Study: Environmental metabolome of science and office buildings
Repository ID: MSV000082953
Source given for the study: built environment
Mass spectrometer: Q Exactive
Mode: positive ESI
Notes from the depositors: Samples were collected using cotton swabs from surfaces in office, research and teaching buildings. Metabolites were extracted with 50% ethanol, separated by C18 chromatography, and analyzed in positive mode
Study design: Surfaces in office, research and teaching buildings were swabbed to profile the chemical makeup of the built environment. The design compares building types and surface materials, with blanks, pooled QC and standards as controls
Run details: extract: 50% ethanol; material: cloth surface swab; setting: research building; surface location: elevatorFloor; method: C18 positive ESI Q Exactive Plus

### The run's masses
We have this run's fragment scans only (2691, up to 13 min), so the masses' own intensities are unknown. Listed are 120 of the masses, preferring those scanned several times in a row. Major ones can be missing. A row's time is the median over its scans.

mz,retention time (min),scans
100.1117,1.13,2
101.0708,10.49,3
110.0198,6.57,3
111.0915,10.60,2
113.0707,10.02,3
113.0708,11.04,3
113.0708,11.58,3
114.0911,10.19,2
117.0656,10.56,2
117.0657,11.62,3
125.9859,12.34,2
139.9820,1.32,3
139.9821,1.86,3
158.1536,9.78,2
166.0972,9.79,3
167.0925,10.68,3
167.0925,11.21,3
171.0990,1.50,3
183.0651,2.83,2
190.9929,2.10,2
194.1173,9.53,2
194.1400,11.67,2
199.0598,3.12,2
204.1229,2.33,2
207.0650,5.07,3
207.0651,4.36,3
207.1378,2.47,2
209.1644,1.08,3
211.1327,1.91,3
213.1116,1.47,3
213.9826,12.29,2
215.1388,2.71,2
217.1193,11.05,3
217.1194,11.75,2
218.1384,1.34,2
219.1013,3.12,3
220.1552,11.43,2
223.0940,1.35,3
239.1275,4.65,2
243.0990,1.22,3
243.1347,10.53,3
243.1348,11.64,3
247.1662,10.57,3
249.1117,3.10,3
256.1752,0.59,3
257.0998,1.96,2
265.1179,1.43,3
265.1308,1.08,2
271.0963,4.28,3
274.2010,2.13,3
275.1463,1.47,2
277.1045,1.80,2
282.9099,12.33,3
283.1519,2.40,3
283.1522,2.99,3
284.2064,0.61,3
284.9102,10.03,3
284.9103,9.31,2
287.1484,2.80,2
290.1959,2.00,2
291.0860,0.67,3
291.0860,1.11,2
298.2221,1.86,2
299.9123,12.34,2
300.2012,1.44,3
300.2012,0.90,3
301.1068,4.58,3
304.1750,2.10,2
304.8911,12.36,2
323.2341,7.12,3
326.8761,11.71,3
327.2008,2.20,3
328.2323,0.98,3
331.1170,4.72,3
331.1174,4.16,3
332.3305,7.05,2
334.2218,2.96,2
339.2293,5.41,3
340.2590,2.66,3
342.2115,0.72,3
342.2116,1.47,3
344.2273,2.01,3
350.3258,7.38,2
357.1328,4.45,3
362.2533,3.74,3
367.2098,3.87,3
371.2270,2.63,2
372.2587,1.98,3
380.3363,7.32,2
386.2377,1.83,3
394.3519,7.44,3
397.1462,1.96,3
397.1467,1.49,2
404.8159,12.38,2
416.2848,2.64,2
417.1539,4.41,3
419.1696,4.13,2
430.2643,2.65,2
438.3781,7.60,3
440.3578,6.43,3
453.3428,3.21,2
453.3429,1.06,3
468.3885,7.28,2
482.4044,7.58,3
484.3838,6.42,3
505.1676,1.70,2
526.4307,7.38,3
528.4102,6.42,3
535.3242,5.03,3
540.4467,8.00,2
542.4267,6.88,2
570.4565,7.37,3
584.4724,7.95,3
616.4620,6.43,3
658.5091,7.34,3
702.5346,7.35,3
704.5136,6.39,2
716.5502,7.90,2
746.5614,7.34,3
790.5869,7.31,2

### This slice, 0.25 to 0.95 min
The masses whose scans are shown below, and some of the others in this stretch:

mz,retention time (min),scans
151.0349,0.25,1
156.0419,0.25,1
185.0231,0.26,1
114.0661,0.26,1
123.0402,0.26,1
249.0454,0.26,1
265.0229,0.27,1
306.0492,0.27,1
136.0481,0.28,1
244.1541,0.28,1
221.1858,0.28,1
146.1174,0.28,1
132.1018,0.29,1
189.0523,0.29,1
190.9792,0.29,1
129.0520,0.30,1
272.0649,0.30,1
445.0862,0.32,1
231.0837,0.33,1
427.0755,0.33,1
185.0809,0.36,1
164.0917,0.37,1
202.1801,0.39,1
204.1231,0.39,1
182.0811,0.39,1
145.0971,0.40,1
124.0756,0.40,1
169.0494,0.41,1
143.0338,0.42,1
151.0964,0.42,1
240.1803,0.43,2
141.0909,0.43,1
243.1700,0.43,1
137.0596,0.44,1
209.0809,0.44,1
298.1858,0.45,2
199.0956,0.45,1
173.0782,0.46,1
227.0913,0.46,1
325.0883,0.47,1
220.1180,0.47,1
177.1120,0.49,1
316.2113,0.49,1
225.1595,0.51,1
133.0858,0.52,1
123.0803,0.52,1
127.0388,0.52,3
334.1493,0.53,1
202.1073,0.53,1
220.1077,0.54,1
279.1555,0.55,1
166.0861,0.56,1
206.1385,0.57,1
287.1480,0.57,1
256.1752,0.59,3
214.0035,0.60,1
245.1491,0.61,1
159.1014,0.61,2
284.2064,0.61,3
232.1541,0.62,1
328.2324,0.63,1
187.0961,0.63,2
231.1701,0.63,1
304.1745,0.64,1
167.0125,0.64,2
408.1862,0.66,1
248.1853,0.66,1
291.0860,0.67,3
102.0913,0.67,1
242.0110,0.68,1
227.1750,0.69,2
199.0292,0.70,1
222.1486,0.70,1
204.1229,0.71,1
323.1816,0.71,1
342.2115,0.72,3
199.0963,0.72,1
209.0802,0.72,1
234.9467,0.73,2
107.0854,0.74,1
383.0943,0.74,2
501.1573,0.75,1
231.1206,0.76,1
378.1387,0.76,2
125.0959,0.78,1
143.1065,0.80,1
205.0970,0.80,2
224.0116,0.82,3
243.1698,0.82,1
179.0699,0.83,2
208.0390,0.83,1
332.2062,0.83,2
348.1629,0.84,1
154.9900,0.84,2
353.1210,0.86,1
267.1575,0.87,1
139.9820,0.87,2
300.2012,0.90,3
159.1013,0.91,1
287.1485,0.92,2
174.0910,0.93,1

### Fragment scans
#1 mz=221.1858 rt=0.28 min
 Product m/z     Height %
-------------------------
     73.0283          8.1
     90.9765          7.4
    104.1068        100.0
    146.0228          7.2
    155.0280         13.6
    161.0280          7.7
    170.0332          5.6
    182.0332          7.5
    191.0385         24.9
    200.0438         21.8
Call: By mass alone: 104.1068 C5H14NO+. Often a marker: 104.1068 (choline); isomers are possible.

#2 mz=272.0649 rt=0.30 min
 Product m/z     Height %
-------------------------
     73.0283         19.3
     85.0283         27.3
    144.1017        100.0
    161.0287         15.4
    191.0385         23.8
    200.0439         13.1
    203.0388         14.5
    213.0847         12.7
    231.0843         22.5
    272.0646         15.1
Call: By mass alone: 85.0283 C4H5O2+, 73.0283 C3H5O2+.

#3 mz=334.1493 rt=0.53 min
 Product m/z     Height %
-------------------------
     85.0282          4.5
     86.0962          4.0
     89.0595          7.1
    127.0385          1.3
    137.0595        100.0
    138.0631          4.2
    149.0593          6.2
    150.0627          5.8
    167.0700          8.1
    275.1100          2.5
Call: [M+NH4]+ of C14H20O8; probably 2-Hydroxy-4-(2-hydroxyethyl)phenyl-beta-D-glucopyranoside, OCCc1ccc(OC2OC(CO)C(O)C(O)C2O)c(O)c1 or a near isomer.
Peak formulas, by exact mass: 85.0282 = C4H5O2+; 89.0595 = C4H9O2+; 137.0595 = C8H9O2+; 149.0593 = C9H9O2+; 167.0700 = C9H11O3+

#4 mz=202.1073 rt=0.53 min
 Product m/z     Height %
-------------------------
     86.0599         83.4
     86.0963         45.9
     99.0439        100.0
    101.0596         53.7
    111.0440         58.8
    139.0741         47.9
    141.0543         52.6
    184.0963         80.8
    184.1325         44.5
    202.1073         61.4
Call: Composition C9H16NO4+; not identified further.
Peak formulas, by exact mass: 86.0599 = C4H8NO+; 86.0963 = C5H12N+; 99.0439 = C5H7O2+; 101.0596 = C5H9O2+; 111.0440 = C6H7O2+; 141.0543 = C7H9O3+; 184.0963 = C9H14NO3+; 202.1073 = C9H16NO4+ (precursor)

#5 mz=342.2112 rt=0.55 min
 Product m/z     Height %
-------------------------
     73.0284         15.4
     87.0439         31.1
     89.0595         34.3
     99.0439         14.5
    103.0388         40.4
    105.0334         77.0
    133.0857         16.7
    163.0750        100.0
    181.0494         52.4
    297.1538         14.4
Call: Ion C14H32NO8+, likely [M+NH4]+ of C14H28O8; structure open. This scan alone may not settle the call.
Peak formulas, by exact mass: 73.0284 = C3H5O2+; 87.0439 = C4H7O2+; 89.0595 = C4H9O2+; 99.0439 = C5H7O2+; 103.0388 = C4H7O3+; 105.0334 = C7H5O+; 133.0857 = C6H13O3+; 163.0750 = C10H11O2+; 181.0494 = C9H9O4+; 297.1538 = C12H25O8+

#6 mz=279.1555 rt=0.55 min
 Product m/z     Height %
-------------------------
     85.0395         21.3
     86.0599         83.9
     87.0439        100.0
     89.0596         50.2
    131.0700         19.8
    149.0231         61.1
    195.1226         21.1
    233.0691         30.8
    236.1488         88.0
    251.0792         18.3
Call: Mass differences fit HNCO to 236.1488. By mass alone: 131.0700 C6H11O3+, 89.0596 C4H9O2+, 87.0439 C4H7O2+, 86.0599 C4H8NO+, 85.0395 C3H5N2O+. Often a marker: 89.0596 (polyethylene glycol unit); isomers are possible.

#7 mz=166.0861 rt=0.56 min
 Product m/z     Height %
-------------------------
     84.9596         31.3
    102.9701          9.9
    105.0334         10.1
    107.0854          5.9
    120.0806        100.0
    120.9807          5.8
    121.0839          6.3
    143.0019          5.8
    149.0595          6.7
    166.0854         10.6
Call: [M+H]+ of C9H11NO2, probably Phenylalanine, NC(Cc1ccccc1)C(=O)O. Likely class: Carboxylic acids and derivatives.
Chance of each structure for C9H11NO2 [M+H]+: 0.89 Phenylalanine, NC(Cc1ccccc1)C(=O)O; 0.11 none of these
Peak formulas, by exact mass: 105.0334 = C7H5O+; 107.0854 = C8H11+; 120.0806 = C8H10N+ phenylalanine immonium; 149.0595 = C9H9O2+; 166.0854 = C9H12NO2+ (precursor)

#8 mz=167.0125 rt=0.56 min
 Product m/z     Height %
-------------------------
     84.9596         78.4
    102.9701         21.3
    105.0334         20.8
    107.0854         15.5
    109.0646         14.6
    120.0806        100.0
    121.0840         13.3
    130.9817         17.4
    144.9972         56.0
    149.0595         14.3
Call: Reads as inorganic or metal-containing ion. This scan alone may not settle the call.

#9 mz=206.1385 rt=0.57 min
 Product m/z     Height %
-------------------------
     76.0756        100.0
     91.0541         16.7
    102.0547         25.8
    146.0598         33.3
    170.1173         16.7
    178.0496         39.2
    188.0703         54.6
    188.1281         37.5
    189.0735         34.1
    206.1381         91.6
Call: [M+H]+ of C9H19NO4; probably Dexpanthenol, CC(C)(CO)C(O)C(=O)NCCCO or a near isomer.
Chance of each structure for C9H19NO4 [M+H]+: 0.47 Dexpanthenol, CC(C)(CO)C(O)C(=O)NCCCO; 0.03 4,4-dihydroxy-N-(3-hydroxypropyl)-3,3-dimethylbutanamide, CC(C)(CC(=O)NCCCO)C(O)O; 0.50 none of these
Peak formulas, by exact mass: 76.0756 = C3H10NO+; 91.0541 = C7H7+; 102.0547 = C4H8NO2+; 170.1173 = C9H16NO2+; 188.1281 = C9H18NO3+; 206.1381 = C9H20NO4+ (precursor)

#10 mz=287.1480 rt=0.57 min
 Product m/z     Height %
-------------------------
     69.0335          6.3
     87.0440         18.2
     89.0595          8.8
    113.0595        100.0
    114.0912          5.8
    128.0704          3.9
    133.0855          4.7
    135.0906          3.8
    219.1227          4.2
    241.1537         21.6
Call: Ion C14H23O6+, likely [M+H]+ of C14H22O6; structure open. This scan alone may not settle the call.
Chance of each structure for C14H22O6 [M+H]+: 0.32 C=C(C)C(=O)OCCOCCOCCOC(=O)C(=C)C; 0.68 none of these
Peak formulas, by exact mass: 69.0335 = C4H5O+; 87.0440 = C4H7O2+; 89.0595 = C4H9O2+; 113.0595 = C6H9O2+; 133.0855 = C6H13O3+; 219.1227 = C10H19O5+

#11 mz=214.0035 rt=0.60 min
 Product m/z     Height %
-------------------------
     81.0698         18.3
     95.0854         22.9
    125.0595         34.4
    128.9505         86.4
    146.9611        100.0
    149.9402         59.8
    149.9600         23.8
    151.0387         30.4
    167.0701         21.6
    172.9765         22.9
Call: Probably not a sample metabolite as such: iron adduct ion, FeC6H10N2O3+.

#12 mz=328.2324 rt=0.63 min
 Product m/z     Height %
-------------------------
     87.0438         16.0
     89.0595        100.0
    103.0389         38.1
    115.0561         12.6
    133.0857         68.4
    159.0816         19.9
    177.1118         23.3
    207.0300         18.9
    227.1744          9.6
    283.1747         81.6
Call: [M+NH4]+ of C14H30O7; best candidate, uncertain: CCOCCOCCOCCOCCOCCOCCO. Likely class: Organooxygen compounds.
Chance of each structure for C14H30O7 [M+NH4]+: 0.58 CCOCCOCCOCCOCCOCCOCCO; 0.42 none of these
Peak formulas, by exact mass: 87.0438 = C4H7O2+; 89.0595 = C4H9O2+; 103.0389 = C4H7O3+; 133.0857 = C6H13O3+; 177.1118 = C8H17O4+; 283.1747 = C12H27O7+

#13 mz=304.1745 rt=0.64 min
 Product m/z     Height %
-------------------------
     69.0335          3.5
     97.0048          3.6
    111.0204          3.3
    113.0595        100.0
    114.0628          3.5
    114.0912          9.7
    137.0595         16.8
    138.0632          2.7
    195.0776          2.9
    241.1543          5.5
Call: Comes out with scan 10, and together they fit one molecule, C14H22O6, as [M+H]+ there and [M+NH4]+ here. [M+NH4]+ of C14H22O6, probably C=C(C)C(=O)OCCOCCOCCOC(=O)C(=C)C. Likely class: Carboxylic acids and derivatives.
Chance of each structure for C14H22O6 [M+NH4]+: 0.74 C=C(C)C(=O)OCCOCCOCCOC(=O)C(=C)C; 0.26 none of these
Peak formulas, by exact mass: 113.0595 = C6H9O2+ (piece *CCOC(=O)C(=C)C); 137.0595 = C8H9O2+

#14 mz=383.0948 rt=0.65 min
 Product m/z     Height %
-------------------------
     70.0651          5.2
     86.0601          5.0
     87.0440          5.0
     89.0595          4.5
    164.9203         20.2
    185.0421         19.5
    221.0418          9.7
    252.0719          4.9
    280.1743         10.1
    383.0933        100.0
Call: Mass differences fit C6H10O5 to 221.0418. By mass alone: 89.0595 C4H9O2+, 87.0440 C4H7O2+, 86.0601 C4H8NO+, 70.0651 C4H8N+. Often a marker: 89.0595 (polyethylene glycol unit), 70.0651 (proline immonium); isomers are possible.

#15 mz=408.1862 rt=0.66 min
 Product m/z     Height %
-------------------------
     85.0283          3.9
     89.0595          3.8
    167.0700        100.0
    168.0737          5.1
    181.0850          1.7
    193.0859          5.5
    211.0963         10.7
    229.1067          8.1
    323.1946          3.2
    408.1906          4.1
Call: Tentatively COc1cc(CC(O)CO)cc(OC)c1OC1OC(CO)C(O)C(O)C1O or a related isomer (C17H26O10, [M+NH4]+).
Peak formulas, by exact mass: 167.0700 = C9H11O3+; 193.0859 = C11H13O3+; 211.0963 = C11H15O4+; 229.1067 = C11H17O5+; 408.1906 = C17H30NO10+ (precursor)

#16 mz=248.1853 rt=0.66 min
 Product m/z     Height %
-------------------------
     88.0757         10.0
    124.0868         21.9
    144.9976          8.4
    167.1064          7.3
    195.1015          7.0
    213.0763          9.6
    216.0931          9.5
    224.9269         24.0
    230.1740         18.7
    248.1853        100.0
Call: Tentative composition C12H26NO4+. This scan alone may not settle the call.

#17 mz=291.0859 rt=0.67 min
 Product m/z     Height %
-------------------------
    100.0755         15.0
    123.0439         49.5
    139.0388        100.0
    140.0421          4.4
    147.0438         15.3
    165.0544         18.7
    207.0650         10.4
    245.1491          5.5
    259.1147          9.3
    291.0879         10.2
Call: Level 2: epicatechin | C15H14O6 | [M+H]+ | Oc1cc(O)c2c(c1)OC(c1ccc(O)c(O)c1)C(O)C2 Ambiguous: 3`,4,4`,5,7-Pentahydroxyflavan (Oc1cc(O)c2c(c1)OC(c1ccc(O)c(O)c1)CC2O) fits too. Belongs to Phenylpropanoids and polyketides / Flavonoids.
Peak formulas, by exact mass: 123.0439 = C7H7O2+; 139.0388 = C7H7O3+; 147.0438 = C9H7O2+; 165.0544 = C9H9O3+; 207.0650 = C11H11O4+; 291.0879 = C15H15O6+ (precursor)

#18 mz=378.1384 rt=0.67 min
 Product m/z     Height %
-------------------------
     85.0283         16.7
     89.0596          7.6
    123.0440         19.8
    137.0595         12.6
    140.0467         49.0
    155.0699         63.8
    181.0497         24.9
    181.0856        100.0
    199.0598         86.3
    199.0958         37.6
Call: Glucosyringic acid, COc1cc(C(=O)O)cc(OC)c1OC1OC(CO)C(O)C(O)C1O or a close isomer (C15H20O10, [M+NH4]+).
Chance of each structure for C15H20O10 [M+NH4]+: 0.35 Glucosyringic acid, COc1cc(C(=O)O)cc(OC)c1OC1OC(CO)C(O)C(O)C1O; 0.18 Benzoic acid + 1O, 2MeO, O-Hex, COc1cc(C(=O)OC2OC(CO)C(O)C(O)C2O)cc(OC)c1O; 0.47 none of these
Peak formulas, by exact mass: 85.0283 = C4H5O2+; 89.0596 = C4H9O2+; 123.0440 = C7H7O2+; 137.0595 = C8H9O2+; 140.0467 = C7H8O3+•; 155.0699 = C8H11O3+; 181.0497 = C9H9O4+; 181.0856 = C10H13O3+; 199.0598 = C9H11O5+; 199.0958 = C10H15O4+

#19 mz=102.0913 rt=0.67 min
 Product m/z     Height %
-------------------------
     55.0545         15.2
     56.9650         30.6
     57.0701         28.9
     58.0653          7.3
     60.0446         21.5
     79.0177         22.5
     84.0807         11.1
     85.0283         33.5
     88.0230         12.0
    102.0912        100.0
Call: Composition C5H12NO+; not identified further.

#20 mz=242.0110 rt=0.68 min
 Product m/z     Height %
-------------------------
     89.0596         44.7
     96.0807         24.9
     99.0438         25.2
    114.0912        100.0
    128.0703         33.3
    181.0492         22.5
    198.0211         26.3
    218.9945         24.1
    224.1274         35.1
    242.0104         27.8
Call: Probably not a sample metabolite as such: iron adduct ion, FeC8H12NO4+. This scan alone may not settle the call.

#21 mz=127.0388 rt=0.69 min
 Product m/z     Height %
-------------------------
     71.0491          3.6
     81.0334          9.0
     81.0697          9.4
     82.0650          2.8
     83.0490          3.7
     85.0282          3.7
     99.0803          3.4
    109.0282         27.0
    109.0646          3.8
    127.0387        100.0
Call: Composition C6H7O3+; not identified further.
Peak formulas, by exact mass: 71.0491 = C4H7O+; 81.0334 = C5H5O+; 83.0490 = C5H7O+; 85.0282 = C4H5O2+; 109.0282 = C6H5O2+; 127.0387 = C6H7O3+ (precursor)

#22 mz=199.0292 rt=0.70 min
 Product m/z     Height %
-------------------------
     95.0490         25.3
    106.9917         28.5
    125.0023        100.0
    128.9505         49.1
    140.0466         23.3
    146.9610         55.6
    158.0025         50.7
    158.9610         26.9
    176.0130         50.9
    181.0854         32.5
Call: No annotation.

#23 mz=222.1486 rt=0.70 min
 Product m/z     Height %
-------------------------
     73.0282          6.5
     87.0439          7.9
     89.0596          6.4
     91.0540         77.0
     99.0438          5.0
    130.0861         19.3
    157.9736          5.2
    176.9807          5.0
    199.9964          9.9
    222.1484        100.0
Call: Composition C13H20NO2+; not identified further. May be an in-source fragment.
Peak formulas, by exact mass: 73.0282 = C3H5O2+; 87.0439 = C4H7O2+; 91.0540 = C7H7+; 99.0438 = C5H7O2+; 130.0861 = C6H12NO2+; 222.1484 = C13H20NO2+ (precursor)

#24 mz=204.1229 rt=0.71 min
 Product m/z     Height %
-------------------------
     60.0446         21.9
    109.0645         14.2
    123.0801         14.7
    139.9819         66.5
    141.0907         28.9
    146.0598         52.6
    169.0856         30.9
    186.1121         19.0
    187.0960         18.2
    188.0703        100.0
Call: Composition C9H18NO4+; not identified further.
Peak formulas, by exact mass: 109.0645 = C7H9O+; 123.0801 = C8H11O+; 141.0907 = C8H13O2+; 169.0856 = C9H13O3+; 186.1121 = C9H16NO3+; 187.0960 = C9H15O4+

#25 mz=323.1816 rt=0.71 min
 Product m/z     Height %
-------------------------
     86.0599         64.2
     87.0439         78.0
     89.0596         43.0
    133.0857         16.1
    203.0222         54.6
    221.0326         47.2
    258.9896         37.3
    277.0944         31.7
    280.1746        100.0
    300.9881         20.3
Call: By mass alone: 133.0857 C6H13O3+, 89.0596 C4H9O2+, 87.0439 C4H7O2+, 86.0599 C4H8NO+. Often a marker: 133.0857 (polyethylene glycol unit), 89.0596 (polyethylene glycol unit); isomers are possible.

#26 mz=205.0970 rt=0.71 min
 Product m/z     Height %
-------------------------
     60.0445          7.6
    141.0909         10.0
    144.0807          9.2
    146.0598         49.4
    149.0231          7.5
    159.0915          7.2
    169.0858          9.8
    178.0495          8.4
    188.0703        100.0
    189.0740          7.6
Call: Ion C11H13N2O2+, likely [M+H]+ of C11H12N2O2; structure open.
Chance of each structure for C11H12N2O2 [M+H]+: 0.22 2-(1H-indol-3-ylmethylamino)acetic acid, O=C(O)CNCc1c[nH]c2ccccc12; 0.08 Tryptophan, NC(Cc1c[nH]c2ccccc12)C(=O)O; 0.70 none of these
Peak formulas, by exact mass: 60.0445 = C2H6NO+; 144.0807 = C10H10N+; 146.0598 = C9H8NO+; 159.0915 = C10H11N2+; 188.0703 = C11H10NO2+

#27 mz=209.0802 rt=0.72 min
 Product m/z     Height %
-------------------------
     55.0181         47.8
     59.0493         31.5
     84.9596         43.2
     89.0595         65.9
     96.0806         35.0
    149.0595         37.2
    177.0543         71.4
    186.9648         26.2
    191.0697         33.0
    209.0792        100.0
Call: Ion C11H13O4+, likely [M+H]+ of C11H12O4; structure open.
Peak formulas, by exact mass: 55.0181 = C3H3O+; 59.0493 = C3H7O+; 89.0595 = C4H9O2+; 149.0595 = C9H9O2+; 177.0543 = C10H9O3+; 191.0697 = C11H11O3+; 209.0792 = C11H13O4+ (precursor)

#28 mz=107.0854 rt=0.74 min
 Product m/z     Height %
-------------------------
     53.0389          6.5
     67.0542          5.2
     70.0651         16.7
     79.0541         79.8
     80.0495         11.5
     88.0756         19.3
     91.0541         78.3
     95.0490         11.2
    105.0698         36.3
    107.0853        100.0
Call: Mass differences fit C2H4 to 79.0541. By mass alone: 105.0698 C8H9+, 91.0541 C7H7+, 79.0541 C6H7+, 67.0542 C5H7+, 53.0389 C4H5+. Often a marker: 91.0541 (benzyl or tropylium); isomers are possible.

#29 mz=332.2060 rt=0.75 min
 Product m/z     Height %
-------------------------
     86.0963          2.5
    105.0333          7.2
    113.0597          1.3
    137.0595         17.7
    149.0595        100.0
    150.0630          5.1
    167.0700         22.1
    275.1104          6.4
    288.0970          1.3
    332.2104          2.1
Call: Ion C16H30NO6+, likely [M+NH4]+ of C16H26O6; structure open. This scan alone may not settle the call.
Peak formulas, by exact mass: 105.0333 = C7H5O+; 137.0595 = C8H9O2+; 149.0595 = C9H9O2+; 167.0700 = C9H11O3+

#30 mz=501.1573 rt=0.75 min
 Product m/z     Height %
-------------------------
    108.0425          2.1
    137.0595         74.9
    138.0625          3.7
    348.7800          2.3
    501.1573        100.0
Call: Tentatively Kelampayoside A, COc1cc(OC2OC(COC3OCC(O)(CO)C3O)C(O)C(O)C2O)cc(OC)c1OC or a related isomer (C20H30O13, [M+Na]+). This scan alone may not settle the call.
Chance of each structure for C20H30O13 [M+Na]+: 0.13 Kelampayoside A, COc1cc(OC2OC(COC3OCC(O)(CO)C3O)C(O)C(O)C2O)cc(OC)c1OC; 0.04 COc1cc(OC2OC(COC3OCC(O)C(O)C3O)C(O)C(O)C2O)cc(OC)c1OC; 0.83 none of these
Peak formulas, by exact mass: 137.0595 = C8H9O2+; 501.1573 = C20H30NaO13+ (precursor)

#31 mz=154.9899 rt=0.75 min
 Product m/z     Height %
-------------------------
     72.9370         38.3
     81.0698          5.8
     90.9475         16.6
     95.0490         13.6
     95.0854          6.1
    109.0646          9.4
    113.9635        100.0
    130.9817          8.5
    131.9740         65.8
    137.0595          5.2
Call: Reads as inorganic or metal-containing ion.

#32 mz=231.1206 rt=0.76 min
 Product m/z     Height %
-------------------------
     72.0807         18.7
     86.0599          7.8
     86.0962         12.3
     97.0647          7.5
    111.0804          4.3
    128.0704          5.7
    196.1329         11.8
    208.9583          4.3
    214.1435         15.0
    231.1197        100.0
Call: By mass alone: 97.0647 C6H9O+, 86.0962 C5H12N+, 86.0599 C4H8NO+, 72.0807 C4H10N+. Often a marker: 86.0962 (leucine or isoleucine immonium); isomers are possible.

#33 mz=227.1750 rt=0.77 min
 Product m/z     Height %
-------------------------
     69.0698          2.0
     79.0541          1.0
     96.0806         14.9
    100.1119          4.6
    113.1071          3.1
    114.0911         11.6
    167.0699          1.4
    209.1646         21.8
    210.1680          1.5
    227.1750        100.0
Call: Composition C12H23N2O2+; not identified further.
Peak formulas, by exact mass: 69.0698 = C5H9+; 79.0541 = C6H7+; 96.0806 = C6H10N+; 100.1119 = C6H14N+; 113.1071 = C6H13N2+; 114.0911 = C6H12NO+; 209.1646 = C12H21N2O+; 227.1750 = C12H23N2O2+ (precursor)

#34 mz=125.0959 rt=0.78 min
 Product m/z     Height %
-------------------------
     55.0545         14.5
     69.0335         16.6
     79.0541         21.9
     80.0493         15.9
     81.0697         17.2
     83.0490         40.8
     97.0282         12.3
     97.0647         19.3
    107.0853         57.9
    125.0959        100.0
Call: Composition C8H13O+; not identified further. May be an in-source fragment.
Peak formulas, by exact mass: 55.0545 = C4H7+; 69.0335 = C4H5O+; 79.0541 = C6H7+; 81.0697 = C6H9+; 83.0490 = C5H7O+; 97.0647 = C6H9O+; 107.0853 = C8H11+; 125.0959 = C8H13O+ (precursor)

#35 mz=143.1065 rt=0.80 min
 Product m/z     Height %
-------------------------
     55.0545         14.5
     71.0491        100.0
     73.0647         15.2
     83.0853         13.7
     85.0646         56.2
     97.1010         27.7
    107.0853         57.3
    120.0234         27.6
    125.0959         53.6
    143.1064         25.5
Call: Composition C8H15O2+; not identified further.
Peak formulas, by exact mass: 55.0545 = C4H7+; 71.0491 = C4H7O+; 73.0647 = C4H9O+; 83.0853 = C6H11+; 85.0646 = C5H9O+; 97.1010 = C7H13+; 107.0853 = C8H11+; 125.0959 = C8H13O+; 143.1064 = C8H15O2+ (precursor)

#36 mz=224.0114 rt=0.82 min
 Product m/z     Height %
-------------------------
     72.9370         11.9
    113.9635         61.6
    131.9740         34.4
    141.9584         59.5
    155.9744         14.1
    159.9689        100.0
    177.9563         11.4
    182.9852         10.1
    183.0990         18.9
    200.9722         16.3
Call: Probably not a sample metabolite as such: iron adduct ion, FeC7H10N3O2+.

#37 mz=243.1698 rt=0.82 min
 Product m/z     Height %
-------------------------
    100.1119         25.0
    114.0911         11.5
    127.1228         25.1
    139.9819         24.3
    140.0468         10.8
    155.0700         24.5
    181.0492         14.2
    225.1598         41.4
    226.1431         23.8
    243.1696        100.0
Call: Tentative composition C12H23N2O3+.
Peak formulas, by exact mass: 100.1119 = C6H14N+; 114.0911 = C6H12NO+; 127.1228 = C7H15N2+; 140.0468 = C7H8O3+•; 155.0700 = C8H11O3+; 225.1598 = C12H21N2O2+; 226.1431 = C12H20NO3+; 243.1696 = C12H23N2O3+ (precursor)

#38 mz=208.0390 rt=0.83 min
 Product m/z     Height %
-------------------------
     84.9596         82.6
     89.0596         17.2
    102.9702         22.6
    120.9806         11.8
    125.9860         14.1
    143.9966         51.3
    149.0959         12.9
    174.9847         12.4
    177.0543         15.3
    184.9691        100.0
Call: By mass alone: 89.0596 C4H9O2+. Often a marker: 89.0596 (polyethylene glycol unit); isomers are possible.

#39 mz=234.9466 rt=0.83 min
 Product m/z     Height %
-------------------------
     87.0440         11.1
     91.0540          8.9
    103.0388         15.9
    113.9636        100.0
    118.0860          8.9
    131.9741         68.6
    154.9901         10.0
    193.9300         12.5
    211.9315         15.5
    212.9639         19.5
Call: Probably not a sample metabolite as such: iron adduct ion, FeC4H7N2O4S+.

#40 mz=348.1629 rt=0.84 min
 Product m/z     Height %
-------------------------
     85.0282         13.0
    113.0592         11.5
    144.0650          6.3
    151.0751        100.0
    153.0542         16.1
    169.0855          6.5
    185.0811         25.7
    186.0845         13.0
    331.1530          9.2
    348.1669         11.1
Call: Tentatively COc1cc(CCO)ccc1OC1OC(CO)C(O)C(O)C1O or a related isomer (C15H22O8, [M+NH4]+).
Peak formulas, by exact mass: 85.0282 = C4H5O2+; 113.0592 = C6H9O2+; 151.0751 = C9H11O2+; 153.0542 = C8H9O3+; 169.0855 = C9H13O3+; 185.0811 = C9H13O4+; 348.1669 = C15H26NO8+ (precursor)

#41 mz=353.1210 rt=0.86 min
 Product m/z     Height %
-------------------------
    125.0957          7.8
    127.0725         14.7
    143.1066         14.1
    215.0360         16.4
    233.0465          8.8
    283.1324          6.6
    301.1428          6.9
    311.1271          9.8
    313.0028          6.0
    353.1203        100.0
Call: Tentative composition C15H22NaO8+. This scan alone may not settle the call.

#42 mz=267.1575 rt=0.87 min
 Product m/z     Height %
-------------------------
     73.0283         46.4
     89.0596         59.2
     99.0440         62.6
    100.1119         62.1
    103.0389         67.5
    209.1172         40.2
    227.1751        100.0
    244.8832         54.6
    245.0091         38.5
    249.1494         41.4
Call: Tentative composition C15H23O4+. This scan alone may not settle the call.
Peak formulas, by exact mass: 73.0283 = C3H5O2+; 99.0440 = C5H7O2+; 103.0389 = C4H7O3+; 209.1172 = C12H17O3+

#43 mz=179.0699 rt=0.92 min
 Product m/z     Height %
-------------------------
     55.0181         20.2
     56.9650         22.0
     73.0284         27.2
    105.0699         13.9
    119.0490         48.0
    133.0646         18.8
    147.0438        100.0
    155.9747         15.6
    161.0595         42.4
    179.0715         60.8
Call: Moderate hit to Coniferyl aldehyde, COc1cc(C=CC=O)ccc1O; C10H10O3 as [M+H]+. The formula is firmer than the structure.
Peak formulas, by exact mass: 55.0181 = C3H3O+; 105.0699 = C8H9+; 119.0490 = C8H7O+; 133.0646 = C9H9O+; 147.0438 = C9H7O2+; 161.0595 = C10H9O2+; 179.0715 = C10H11O3+ (precursor)

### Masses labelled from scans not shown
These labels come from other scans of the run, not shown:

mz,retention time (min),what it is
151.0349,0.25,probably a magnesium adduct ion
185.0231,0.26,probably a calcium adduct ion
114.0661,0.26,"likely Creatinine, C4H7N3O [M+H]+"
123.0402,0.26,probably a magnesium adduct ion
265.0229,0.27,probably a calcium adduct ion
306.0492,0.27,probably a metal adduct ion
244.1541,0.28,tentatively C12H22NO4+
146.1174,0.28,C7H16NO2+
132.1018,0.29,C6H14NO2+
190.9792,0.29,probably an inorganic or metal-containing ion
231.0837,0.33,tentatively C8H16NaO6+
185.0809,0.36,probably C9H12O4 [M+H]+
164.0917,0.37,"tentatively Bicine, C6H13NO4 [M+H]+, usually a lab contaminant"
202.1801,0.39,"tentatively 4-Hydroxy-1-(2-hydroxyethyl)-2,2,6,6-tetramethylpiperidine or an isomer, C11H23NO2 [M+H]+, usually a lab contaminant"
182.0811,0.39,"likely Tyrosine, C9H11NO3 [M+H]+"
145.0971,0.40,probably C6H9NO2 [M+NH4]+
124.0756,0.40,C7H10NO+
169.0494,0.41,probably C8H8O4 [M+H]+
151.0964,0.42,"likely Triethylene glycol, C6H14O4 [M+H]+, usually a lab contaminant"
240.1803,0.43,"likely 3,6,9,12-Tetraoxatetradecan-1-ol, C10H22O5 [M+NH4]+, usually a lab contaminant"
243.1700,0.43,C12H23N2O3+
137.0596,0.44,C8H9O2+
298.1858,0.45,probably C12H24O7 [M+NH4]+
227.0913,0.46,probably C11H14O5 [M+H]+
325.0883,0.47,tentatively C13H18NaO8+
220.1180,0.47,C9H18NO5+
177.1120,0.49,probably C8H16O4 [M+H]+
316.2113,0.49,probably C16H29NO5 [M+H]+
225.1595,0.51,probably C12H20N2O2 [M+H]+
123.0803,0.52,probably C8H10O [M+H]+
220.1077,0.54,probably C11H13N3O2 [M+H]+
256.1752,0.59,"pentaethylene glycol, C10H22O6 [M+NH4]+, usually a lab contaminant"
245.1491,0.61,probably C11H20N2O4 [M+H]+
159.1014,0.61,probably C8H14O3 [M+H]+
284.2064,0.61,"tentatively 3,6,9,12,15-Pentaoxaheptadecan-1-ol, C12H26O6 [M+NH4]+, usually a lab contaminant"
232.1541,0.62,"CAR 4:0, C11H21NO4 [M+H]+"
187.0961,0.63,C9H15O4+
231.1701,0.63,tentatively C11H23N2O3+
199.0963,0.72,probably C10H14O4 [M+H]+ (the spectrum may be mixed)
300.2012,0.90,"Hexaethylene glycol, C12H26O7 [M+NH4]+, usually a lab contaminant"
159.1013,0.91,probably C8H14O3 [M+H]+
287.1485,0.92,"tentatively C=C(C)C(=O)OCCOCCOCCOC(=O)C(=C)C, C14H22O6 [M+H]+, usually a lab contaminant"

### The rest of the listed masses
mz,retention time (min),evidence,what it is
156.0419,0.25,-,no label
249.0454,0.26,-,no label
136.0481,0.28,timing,probably [M+Na]+ of the molecule that gives 114.0661 (likely Creatinine)
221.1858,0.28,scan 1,no label
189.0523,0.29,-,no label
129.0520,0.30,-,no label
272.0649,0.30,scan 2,no label
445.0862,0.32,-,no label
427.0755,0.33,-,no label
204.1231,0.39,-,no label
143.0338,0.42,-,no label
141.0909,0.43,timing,probably [M+H-2H2O]+ of the molecule that gives 177.1120 (C8H16O4)
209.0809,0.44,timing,probably [M+H-H2O]+ of the molecule that gives 227.0913 (C11H14O5)
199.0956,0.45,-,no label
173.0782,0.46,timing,"probably [M+Na]+ of the molecule that gives 151.0964 (likely Triethylene glycol), usually a lab contaminant"
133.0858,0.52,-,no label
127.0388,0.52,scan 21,C6H7O3+
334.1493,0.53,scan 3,"likely 2-Hydroxy-4-(2-hydroxyethyl)phenyl-beta-D-glucopyranoside or an isomer, C14H20O8 [M+NH4]+"
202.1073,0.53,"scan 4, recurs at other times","C9H16NO4+ (perhaps background, or a peak's tail)"
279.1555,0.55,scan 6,no label
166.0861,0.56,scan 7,"likely Phenylalanine, C9H11NO2 [M+H]+"
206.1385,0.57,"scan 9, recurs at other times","likely Dexpanthenol or an isomer, C9H19NO4 [M+H]+ (perhaps background, or a peak's tail)"
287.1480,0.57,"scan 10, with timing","probably [M+H]+ of the molecule that gives 304.1745 (likely C=C(C)C(=O)OCCOCCOCCOC(=O)C(=C)C), usually a lab contaminant"
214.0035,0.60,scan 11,probably an iron adduct ion
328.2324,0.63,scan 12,"tentatively CCOCCOCCOCCOCCOCCOCCO, C14H30O7 [M+NH4]+, usually a lab contaminant"
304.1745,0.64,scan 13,"likely C=C(C)C(=O)OCCOCCOCCOC(=O)C(=C)C, C14H22O6 [M+NH4]+, usually a lab contaminant"
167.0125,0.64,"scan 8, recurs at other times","probably an inorganic or metal-containing ion (perhaps background, or a peak's tail)"
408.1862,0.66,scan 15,"tentatively COc1cc(CC(O)CO)cc(OC)c1OC1OC(CO)C(O)C(O)C1O or an isomer, C17H26O10 [M+NH4]+"
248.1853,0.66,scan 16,tentatively C12H26NO4+
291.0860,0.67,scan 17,"putatively epicatechin or an isomer, C15H14O6 [M+H]+"
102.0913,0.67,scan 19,probably C5H12NO+
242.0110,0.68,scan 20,probably an iron adduct ion
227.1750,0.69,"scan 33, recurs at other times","C12H23N2O2+ (perhaps background, or a peak's tail)"
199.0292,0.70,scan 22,no label
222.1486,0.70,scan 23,C13H20NO2+
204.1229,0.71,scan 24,C9H18NO4+
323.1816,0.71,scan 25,no label
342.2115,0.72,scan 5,probably C14H28O8 [M+NH4]+
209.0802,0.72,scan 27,probably C11H12O4 [M+H]+
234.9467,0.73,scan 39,probably an iron adduct ion
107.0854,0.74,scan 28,no label
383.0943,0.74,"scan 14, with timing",probably [M+Na]+ of the molecule that gives 378.1387 (Glucosyringic acid or an isomer)
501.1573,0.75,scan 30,"tentatively Kelampayoside A or an isomer, C20H30O13 [M+Na]+"
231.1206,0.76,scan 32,no label
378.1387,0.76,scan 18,"Glucosyringic acid or an isomer, C15H20O10 [M+NH4]+"
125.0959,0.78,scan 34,C8H13O+
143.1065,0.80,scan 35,C8H15O2+
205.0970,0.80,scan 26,probably C11H12N2O2 [M+H]+
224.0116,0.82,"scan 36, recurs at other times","probably an iron adduct ion (perhaps background, or a peak's tail)"
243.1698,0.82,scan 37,tentatively C12H23N2O3+
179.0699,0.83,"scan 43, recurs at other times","tentatively Coniferyl aldehyde or an isomer, C10H10O3 [M+H]+ (perhaps background, or a peak's tail)"
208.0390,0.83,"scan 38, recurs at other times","no label (perhaps background, or a peak's tail)"
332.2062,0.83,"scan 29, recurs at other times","probably C16H26O6 [M+NH4]+ (perhaps background, or a peak's tail)"
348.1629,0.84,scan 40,"tentatively COc1cc(CCO)ccc1OC1OC(CO)C(O)C(O)C1O or an isomer, C15H22O8 [M+NH4]+"
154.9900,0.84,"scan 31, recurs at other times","probably an inorganic or metal-containing ion (perhaps background, or a peak's tail)"
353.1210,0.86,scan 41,tentatively C15H22NaO8+
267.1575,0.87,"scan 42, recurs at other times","tentatively C15H23O4+ (perhaps background, or a peak's tail)"
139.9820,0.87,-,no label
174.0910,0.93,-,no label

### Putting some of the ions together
- At 0.26 min, 2 masses probably come from one molecule, likely Creatinine (C4H7N3O): 114.0661 [M+H]+ and 136.0481 [M+Na]+.
- At 0.42 min, 2 masses probably come from one molecule, likely Triethylene glycol (C6H14O4), usually a lab contaminant: 151.0964 [M+H]+ and 173.0782 [M+Na]+.
- At 0.46 min, 2 masses probably come from one molecule, C11H14O5: 227.0913 [M+H]+ and 209.0809 [M+H-H2O]+.
- At 0.49 min, 2 masses probably come from one molecule, C8H16O4: 177.1120 [M+H]+ and 141.0909 [M+H-2H2O]+.
- At 0.64 min, 2 masses probably come from one molecule, likely C=C(C)C(=O)OCCOCCOCCOC(=O)C(=C)C (C14H22O6), usually a lab contaminant: 304.1745 [M+NH4]+ and 287.1480 [M+H]+.
- At 0.76 min, 2 masses probably come from one molecule, Glucosyringic acid or an isomer (C15H20O10): 378.1387 [M+NH4]+ and 383.0943 [M+Na]+.